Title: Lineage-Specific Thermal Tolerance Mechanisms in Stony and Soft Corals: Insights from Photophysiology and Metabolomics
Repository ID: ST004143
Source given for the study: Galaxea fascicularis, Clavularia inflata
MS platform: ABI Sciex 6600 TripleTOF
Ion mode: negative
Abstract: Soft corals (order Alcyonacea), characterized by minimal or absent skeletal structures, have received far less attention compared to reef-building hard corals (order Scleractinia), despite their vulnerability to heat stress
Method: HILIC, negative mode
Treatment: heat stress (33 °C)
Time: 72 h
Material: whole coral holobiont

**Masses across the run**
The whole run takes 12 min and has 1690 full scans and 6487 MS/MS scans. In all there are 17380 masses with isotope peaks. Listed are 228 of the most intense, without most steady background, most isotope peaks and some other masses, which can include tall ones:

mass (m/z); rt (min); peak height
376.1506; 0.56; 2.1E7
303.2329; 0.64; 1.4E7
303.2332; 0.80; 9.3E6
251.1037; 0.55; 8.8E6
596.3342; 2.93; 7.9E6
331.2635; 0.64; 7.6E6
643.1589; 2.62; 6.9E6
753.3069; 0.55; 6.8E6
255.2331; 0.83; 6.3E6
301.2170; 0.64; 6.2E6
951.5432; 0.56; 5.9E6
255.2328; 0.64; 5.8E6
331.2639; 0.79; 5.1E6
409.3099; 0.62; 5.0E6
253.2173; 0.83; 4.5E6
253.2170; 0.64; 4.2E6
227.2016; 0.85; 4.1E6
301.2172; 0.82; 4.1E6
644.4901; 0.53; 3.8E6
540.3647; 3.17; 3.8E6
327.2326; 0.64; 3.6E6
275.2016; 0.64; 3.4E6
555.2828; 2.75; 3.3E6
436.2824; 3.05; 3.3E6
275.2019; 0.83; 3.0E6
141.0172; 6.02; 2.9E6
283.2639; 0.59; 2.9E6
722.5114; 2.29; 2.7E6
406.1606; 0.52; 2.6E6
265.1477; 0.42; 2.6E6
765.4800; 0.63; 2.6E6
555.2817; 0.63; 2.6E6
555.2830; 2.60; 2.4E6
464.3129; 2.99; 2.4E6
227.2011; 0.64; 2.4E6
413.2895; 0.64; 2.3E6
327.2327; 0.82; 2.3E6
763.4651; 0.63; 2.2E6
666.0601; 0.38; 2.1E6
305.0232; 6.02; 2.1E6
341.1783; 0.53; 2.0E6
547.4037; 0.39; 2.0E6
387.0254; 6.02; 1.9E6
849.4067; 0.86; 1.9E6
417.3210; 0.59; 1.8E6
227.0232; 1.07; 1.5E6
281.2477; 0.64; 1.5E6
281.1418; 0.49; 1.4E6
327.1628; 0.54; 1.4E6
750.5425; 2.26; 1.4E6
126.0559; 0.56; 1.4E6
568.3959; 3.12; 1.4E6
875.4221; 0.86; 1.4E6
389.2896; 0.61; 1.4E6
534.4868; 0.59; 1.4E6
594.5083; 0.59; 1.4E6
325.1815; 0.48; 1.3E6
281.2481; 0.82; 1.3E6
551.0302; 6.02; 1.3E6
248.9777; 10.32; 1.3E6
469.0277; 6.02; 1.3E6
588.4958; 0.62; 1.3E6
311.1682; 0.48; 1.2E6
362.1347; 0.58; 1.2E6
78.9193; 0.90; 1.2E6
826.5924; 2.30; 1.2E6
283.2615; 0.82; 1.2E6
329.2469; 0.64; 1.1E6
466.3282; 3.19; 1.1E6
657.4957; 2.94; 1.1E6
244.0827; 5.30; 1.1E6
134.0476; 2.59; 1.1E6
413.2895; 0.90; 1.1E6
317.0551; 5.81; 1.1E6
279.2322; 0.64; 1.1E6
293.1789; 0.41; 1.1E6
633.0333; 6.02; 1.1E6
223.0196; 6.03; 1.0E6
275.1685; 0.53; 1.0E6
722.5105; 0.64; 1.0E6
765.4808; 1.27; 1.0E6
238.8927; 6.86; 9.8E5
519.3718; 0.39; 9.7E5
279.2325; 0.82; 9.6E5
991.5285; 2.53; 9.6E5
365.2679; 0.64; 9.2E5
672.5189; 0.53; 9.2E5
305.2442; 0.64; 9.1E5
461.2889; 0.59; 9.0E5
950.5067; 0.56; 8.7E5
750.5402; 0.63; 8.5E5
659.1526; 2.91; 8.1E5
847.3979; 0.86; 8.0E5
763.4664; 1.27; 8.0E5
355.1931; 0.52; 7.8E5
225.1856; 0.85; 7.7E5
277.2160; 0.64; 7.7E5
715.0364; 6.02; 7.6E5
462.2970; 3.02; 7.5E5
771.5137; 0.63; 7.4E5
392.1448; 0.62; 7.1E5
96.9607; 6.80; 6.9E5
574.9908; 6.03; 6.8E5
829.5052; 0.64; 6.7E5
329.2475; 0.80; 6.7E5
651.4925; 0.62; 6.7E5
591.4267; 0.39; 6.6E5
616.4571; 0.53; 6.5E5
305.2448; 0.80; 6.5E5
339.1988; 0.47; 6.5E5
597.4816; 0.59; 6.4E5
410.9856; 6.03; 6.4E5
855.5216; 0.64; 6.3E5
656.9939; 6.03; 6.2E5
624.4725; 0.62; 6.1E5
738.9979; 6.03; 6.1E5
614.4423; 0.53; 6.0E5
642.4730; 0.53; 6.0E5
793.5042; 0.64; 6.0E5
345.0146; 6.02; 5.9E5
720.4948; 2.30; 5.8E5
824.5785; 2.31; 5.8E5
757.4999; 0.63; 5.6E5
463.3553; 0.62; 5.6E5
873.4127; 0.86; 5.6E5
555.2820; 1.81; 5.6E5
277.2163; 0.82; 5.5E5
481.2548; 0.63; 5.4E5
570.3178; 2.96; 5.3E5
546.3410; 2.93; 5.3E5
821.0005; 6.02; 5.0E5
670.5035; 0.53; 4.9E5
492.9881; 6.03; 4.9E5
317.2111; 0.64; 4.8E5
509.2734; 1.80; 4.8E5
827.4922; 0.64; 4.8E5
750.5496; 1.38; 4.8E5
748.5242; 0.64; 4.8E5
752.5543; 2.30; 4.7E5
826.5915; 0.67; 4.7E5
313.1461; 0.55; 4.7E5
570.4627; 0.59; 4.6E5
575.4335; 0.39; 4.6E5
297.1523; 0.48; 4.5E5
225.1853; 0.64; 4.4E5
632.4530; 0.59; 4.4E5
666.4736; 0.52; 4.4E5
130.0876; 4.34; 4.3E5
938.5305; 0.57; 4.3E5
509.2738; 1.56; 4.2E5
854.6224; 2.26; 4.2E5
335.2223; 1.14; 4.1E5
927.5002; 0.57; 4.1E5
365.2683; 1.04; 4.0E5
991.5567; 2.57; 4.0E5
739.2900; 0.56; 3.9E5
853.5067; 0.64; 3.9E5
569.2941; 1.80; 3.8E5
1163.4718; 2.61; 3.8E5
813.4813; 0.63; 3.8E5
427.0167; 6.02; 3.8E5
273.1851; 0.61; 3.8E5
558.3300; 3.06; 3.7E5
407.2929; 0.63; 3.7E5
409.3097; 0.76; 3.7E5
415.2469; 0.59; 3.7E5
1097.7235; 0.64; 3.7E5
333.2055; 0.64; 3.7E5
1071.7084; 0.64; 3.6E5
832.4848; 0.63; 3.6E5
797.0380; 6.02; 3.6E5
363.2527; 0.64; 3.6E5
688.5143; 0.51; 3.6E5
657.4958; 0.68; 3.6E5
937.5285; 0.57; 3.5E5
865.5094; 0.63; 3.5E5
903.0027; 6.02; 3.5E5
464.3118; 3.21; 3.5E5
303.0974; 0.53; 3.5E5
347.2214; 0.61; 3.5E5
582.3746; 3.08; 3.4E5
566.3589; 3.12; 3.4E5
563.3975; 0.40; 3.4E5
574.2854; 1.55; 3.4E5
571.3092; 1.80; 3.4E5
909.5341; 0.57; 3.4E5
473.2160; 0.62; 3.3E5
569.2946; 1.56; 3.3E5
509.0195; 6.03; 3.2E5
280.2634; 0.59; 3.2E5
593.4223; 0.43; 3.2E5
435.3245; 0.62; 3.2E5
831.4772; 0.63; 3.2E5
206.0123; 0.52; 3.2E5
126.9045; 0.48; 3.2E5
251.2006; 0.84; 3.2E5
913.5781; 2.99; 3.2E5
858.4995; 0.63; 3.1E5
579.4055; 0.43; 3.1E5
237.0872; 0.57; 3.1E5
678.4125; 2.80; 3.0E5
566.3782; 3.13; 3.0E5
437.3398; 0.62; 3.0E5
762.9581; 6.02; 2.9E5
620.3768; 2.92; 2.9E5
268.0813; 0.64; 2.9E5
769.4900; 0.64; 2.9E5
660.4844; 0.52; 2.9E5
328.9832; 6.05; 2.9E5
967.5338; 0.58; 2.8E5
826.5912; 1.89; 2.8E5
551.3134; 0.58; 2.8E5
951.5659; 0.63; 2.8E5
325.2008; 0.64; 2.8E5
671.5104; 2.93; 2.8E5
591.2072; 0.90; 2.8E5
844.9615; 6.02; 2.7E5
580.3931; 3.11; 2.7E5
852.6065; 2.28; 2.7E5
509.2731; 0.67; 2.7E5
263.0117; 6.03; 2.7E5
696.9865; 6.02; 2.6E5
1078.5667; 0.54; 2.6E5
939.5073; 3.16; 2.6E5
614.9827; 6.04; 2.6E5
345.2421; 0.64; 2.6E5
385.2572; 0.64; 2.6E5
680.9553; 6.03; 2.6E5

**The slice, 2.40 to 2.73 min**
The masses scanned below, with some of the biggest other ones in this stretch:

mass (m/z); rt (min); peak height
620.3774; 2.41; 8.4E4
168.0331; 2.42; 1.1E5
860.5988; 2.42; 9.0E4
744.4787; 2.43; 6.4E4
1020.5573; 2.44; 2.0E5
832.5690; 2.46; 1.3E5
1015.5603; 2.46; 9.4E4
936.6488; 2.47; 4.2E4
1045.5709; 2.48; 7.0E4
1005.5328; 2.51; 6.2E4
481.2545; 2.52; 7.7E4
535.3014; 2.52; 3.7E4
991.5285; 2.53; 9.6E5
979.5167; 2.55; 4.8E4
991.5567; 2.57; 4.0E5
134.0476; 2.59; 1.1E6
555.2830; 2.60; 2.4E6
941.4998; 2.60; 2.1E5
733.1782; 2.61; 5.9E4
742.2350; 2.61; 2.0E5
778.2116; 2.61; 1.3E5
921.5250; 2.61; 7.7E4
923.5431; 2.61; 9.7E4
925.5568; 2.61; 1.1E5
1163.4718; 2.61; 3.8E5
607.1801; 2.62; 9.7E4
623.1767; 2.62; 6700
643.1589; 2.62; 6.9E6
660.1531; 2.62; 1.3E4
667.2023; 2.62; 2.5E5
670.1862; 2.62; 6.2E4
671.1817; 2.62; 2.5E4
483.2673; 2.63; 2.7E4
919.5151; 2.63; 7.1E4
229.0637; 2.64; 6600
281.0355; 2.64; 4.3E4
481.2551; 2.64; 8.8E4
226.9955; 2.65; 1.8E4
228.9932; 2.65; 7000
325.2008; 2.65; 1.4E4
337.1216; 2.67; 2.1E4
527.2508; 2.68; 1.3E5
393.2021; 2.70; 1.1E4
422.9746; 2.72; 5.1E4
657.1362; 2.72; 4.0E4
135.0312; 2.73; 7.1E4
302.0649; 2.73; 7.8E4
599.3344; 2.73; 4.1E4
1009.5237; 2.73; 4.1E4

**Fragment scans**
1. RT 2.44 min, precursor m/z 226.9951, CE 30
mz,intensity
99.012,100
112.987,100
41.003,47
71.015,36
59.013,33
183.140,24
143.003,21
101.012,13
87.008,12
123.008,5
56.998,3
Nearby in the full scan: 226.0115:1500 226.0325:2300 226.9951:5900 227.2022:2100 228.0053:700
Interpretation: Best ion formula, uncertain: C6H8ClO7-.
Possible structures for C6H8O7 [M+Cl]- (probability):
- 5-[(1S)-1,2-dihydroxyethyl]-3,4,5-trihydroxyfuran-2-one, O=C1OC(O)(C(O)CO)C(O)=C1O 0.09
- O=C1OC(C(O)CO)C(O)=C1OO 0.06
- not listed 0.85

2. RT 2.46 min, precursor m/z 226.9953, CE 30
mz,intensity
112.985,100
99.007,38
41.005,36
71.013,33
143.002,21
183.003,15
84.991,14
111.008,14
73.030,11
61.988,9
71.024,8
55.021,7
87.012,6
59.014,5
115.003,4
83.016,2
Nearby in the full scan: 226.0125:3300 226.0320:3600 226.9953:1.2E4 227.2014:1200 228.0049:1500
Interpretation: Best ion formula, uncertain: C6H8ClO7-.
Possible structures for C6H8O7 [M+Cl]- (probability):
- 5-[(1S)-1,2-dihydroxyethyl]-3,4,5-trihydroxyfuran-2-one, O=C1OC(O)(C(O)CO)C(O)=C1O 0.09
- O=C1OC(C(O)CO)C(O)=C1OO 0.06
- not listed 0.85

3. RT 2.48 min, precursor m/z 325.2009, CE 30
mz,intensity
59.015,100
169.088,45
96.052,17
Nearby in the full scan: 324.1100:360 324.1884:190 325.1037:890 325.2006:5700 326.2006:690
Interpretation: Best ion formula, uncertain: C18H29O5-.

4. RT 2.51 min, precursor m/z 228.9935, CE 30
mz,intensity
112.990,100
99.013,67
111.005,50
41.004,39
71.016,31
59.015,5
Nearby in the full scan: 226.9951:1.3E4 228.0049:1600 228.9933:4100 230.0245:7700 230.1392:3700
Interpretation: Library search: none. Formula: undetermined. Low-mass fragments fit 71.016 C3H3O2-, 59.015 C2H3O2-, 41.004 C2HO-.

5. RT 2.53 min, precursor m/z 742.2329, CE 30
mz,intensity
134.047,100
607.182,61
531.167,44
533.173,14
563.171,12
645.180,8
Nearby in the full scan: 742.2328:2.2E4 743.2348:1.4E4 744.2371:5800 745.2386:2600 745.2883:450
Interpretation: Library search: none. Formula candidates: C36H40NO16-, score 0.34; C29H44NO21-, score 0.19.

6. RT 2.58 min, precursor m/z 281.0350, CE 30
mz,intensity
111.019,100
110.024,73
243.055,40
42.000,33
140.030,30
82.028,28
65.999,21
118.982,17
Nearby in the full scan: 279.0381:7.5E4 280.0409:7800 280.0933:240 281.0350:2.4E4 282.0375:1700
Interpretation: [M+Cl]- of C9H11FN2O5; best candidate, uncertain: 2'-Deoxy-2'-fluoro-L-uridine, O=c1ccn(C2OC(CO)C(O)C2F)c(=O)[nH]1.

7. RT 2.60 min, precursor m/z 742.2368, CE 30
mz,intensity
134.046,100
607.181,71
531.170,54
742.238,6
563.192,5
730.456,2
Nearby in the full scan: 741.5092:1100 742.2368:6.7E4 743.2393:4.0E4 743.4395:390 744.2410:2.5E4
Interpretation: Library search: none. Formula candidates: C29H44NO21-, score 0.37; C36H40NO16-, score 0.18.

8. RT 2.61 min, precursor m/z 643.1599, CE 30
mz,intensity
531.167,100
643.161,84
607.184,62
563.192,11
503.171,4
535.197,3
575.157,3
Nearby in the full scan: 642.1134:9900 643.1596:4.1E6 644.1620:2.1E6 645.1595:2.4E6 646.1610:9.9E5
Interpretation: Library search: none. Formula: undetermined. Precursor loses HCl to 607.184, HPO3 to 563.192.

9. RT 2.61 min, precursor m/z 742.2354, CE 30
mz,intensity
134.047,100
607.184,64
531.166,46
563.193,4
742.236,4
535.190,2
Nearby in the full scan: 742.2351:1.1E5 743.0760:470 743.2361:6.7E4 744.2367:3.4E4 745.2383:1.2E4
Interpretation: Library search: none. Formula candidates: C29H44NO21-, score 0.28; C36H40NO16-, score 0.24.

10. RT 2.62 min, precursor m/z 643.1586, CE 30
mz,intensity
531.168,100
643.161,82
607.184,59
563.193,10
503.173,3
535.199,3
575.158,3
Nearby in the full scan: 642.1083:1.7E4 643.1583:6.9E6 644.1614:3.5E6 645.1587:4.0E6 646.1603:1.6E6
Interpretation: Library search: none. Formula candidates: C25H36ClO17-, score 0.08. Precursor loses HCl to 607.184.

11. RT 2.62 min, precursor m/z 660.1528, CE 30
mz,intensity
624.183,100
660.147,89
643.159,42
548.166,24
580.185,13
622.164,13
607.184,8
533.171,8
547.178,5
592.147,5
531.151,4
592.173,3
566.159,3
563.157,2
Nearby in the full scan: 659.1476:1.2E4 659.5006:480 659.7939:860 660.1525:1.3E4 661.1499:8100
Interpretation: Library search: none. Formula: undetermined. Precursor loses HCl to 624.183, HPO3 to 580.185.

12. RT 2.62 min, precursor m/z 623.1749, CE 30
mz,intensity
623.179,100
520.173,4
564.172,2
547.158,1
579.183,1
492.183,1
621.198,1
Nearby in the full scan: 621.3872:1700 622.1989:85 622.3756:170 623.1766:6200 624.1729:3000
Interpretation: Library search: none. Formula candidates: C24H35N2O15S-, score 0.09. Precursor loses CO2 to 579.183.

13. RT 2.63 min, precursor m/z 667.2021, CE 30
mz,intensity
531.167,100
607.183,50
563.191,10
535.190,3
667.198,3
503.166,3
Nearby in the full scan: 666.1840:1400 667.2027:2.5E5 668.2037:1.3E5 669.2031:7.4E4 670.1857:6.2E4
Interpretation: Best ion formula, uncertain: C34H35O14-.

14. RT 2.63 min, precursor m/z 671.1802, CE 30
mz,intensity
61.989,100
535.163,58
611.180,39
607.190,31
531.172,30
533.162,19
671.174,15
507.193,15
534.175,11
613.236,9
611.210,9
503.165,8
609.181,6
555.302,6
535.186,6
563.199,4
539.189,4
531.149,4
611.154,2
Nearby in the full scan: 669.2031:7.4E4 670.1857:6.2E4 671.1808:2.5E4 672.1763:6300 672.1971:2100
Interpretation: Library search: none. Formula: undetermined.

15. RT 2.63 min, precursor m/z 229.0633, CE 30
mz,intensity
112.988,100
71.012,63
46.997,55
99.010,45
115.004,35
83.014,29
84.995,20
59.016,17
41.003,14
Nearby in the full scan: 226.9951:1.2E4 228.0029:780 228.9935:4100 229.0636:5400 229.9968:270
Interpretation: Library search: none. Formula: undetermined. Low-mass fragments fit 99.010 C4H3O3-, 71.012 C3H3O2-, 41.003 C2HO-.

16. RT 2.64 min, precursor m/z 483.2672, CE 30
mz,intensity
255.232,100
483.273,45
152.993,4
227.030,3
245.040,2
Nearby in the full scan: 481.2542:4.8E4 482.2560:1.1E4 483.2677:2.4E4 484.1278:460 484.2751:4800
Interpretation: Tentatively the lipid LPG 16:0 (C22H45O9P, [M-H]-).

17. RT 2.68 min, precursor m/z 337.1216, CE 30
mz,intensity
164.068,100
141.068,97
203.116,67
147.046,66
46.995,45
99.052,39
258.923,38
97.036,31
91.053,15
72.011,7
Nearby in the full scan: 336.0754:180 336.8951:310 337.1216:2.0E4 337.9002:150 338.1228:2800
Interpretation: Best ion formula, uncertain: C16H21N2O4S-.
Possible structures for C16H22N2O4S [M-H]- (probability):
- N-acetyl-methionyl-phenylalanine, CSCCC(NC(C)=O)C(=O)NC(Cc1ccccc1)C(=O)O 0.46
- not listed 0.54

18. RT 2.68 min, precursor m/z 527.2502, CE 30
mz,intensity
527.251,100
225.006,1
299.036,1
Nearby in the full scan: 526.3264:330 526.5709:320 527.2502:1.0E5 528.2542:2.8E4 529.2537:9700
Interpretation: [M-H]- of SQMG 14:0, C23H44O11S.

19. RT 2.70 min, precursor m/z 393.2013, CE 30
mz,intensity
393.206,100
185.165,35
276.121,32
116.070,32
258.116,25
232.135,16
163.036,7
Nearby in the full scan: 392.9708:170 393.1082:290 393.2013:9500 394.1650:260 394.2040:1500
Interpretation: Likely formula C20H30N2O6 ([M-H]-, ion C20H29N2O6-). A better scan would help confirm this.

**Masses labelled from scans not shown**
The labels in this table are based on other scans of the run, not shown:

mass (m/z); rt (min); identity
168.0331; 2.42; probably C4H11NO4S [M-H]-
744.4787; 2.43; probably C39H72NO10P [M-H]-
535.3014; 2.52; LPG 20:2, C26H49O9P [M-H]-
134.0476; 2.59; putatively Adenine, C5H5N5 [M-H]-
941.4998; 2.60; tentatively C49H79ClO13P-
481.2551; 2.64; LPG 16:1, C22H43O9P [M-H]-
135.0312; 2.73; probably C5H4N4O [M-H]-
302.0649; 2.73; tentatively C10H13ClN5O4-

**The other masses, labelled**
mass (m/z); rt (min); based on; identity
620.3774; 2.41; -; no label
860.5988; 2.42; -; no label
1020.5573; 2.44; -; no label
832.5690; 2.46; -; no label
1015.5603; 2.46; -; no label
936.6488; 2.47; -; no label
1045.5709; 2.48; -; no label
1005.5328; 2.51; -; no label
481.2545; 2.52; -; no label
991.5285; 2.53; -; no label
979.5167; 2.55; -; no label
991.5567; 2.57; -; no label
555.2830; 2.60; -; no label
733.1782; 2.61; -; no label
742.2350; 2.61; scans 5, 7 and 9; no label
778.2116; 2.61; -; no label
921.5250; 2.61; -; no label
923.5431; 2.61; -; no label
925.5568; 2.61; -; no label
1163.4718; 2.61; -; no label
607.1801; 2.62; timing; probably an in-source fragment of the molecule that gives 667.2023 (tentatively C34H35O14-)
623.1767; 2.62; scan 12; no label
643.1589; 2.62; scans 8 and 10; no label
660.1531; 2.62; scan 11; no label
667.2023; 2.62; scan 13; tentatively C34H35O14-
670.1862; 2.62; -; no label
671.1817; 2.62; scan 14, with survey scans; probably an isotope peak of 670.1862
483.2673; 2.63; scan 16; tentatively LPG 16:0, C22H45O9P [M-H]-
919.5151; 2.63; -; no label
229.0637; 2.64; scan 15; no label
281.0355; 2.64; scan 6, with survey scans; probably an isotope peak of 279.0382, and not the ion that its scan alone suggests
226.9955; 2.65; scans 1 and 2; tentatively C6H8ClO7-
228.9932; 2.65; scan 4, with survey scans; probably an isotope peak of 226.9955
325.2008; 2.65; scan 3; tentatively C18H29O5-
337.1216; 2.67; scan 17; tentatively C16H21N2O4S-
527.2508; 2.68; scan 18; SQMG 14:0, C23H44O11S [M-H]-
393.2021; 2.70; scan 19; probably C20H30N2O6 [M-H]-
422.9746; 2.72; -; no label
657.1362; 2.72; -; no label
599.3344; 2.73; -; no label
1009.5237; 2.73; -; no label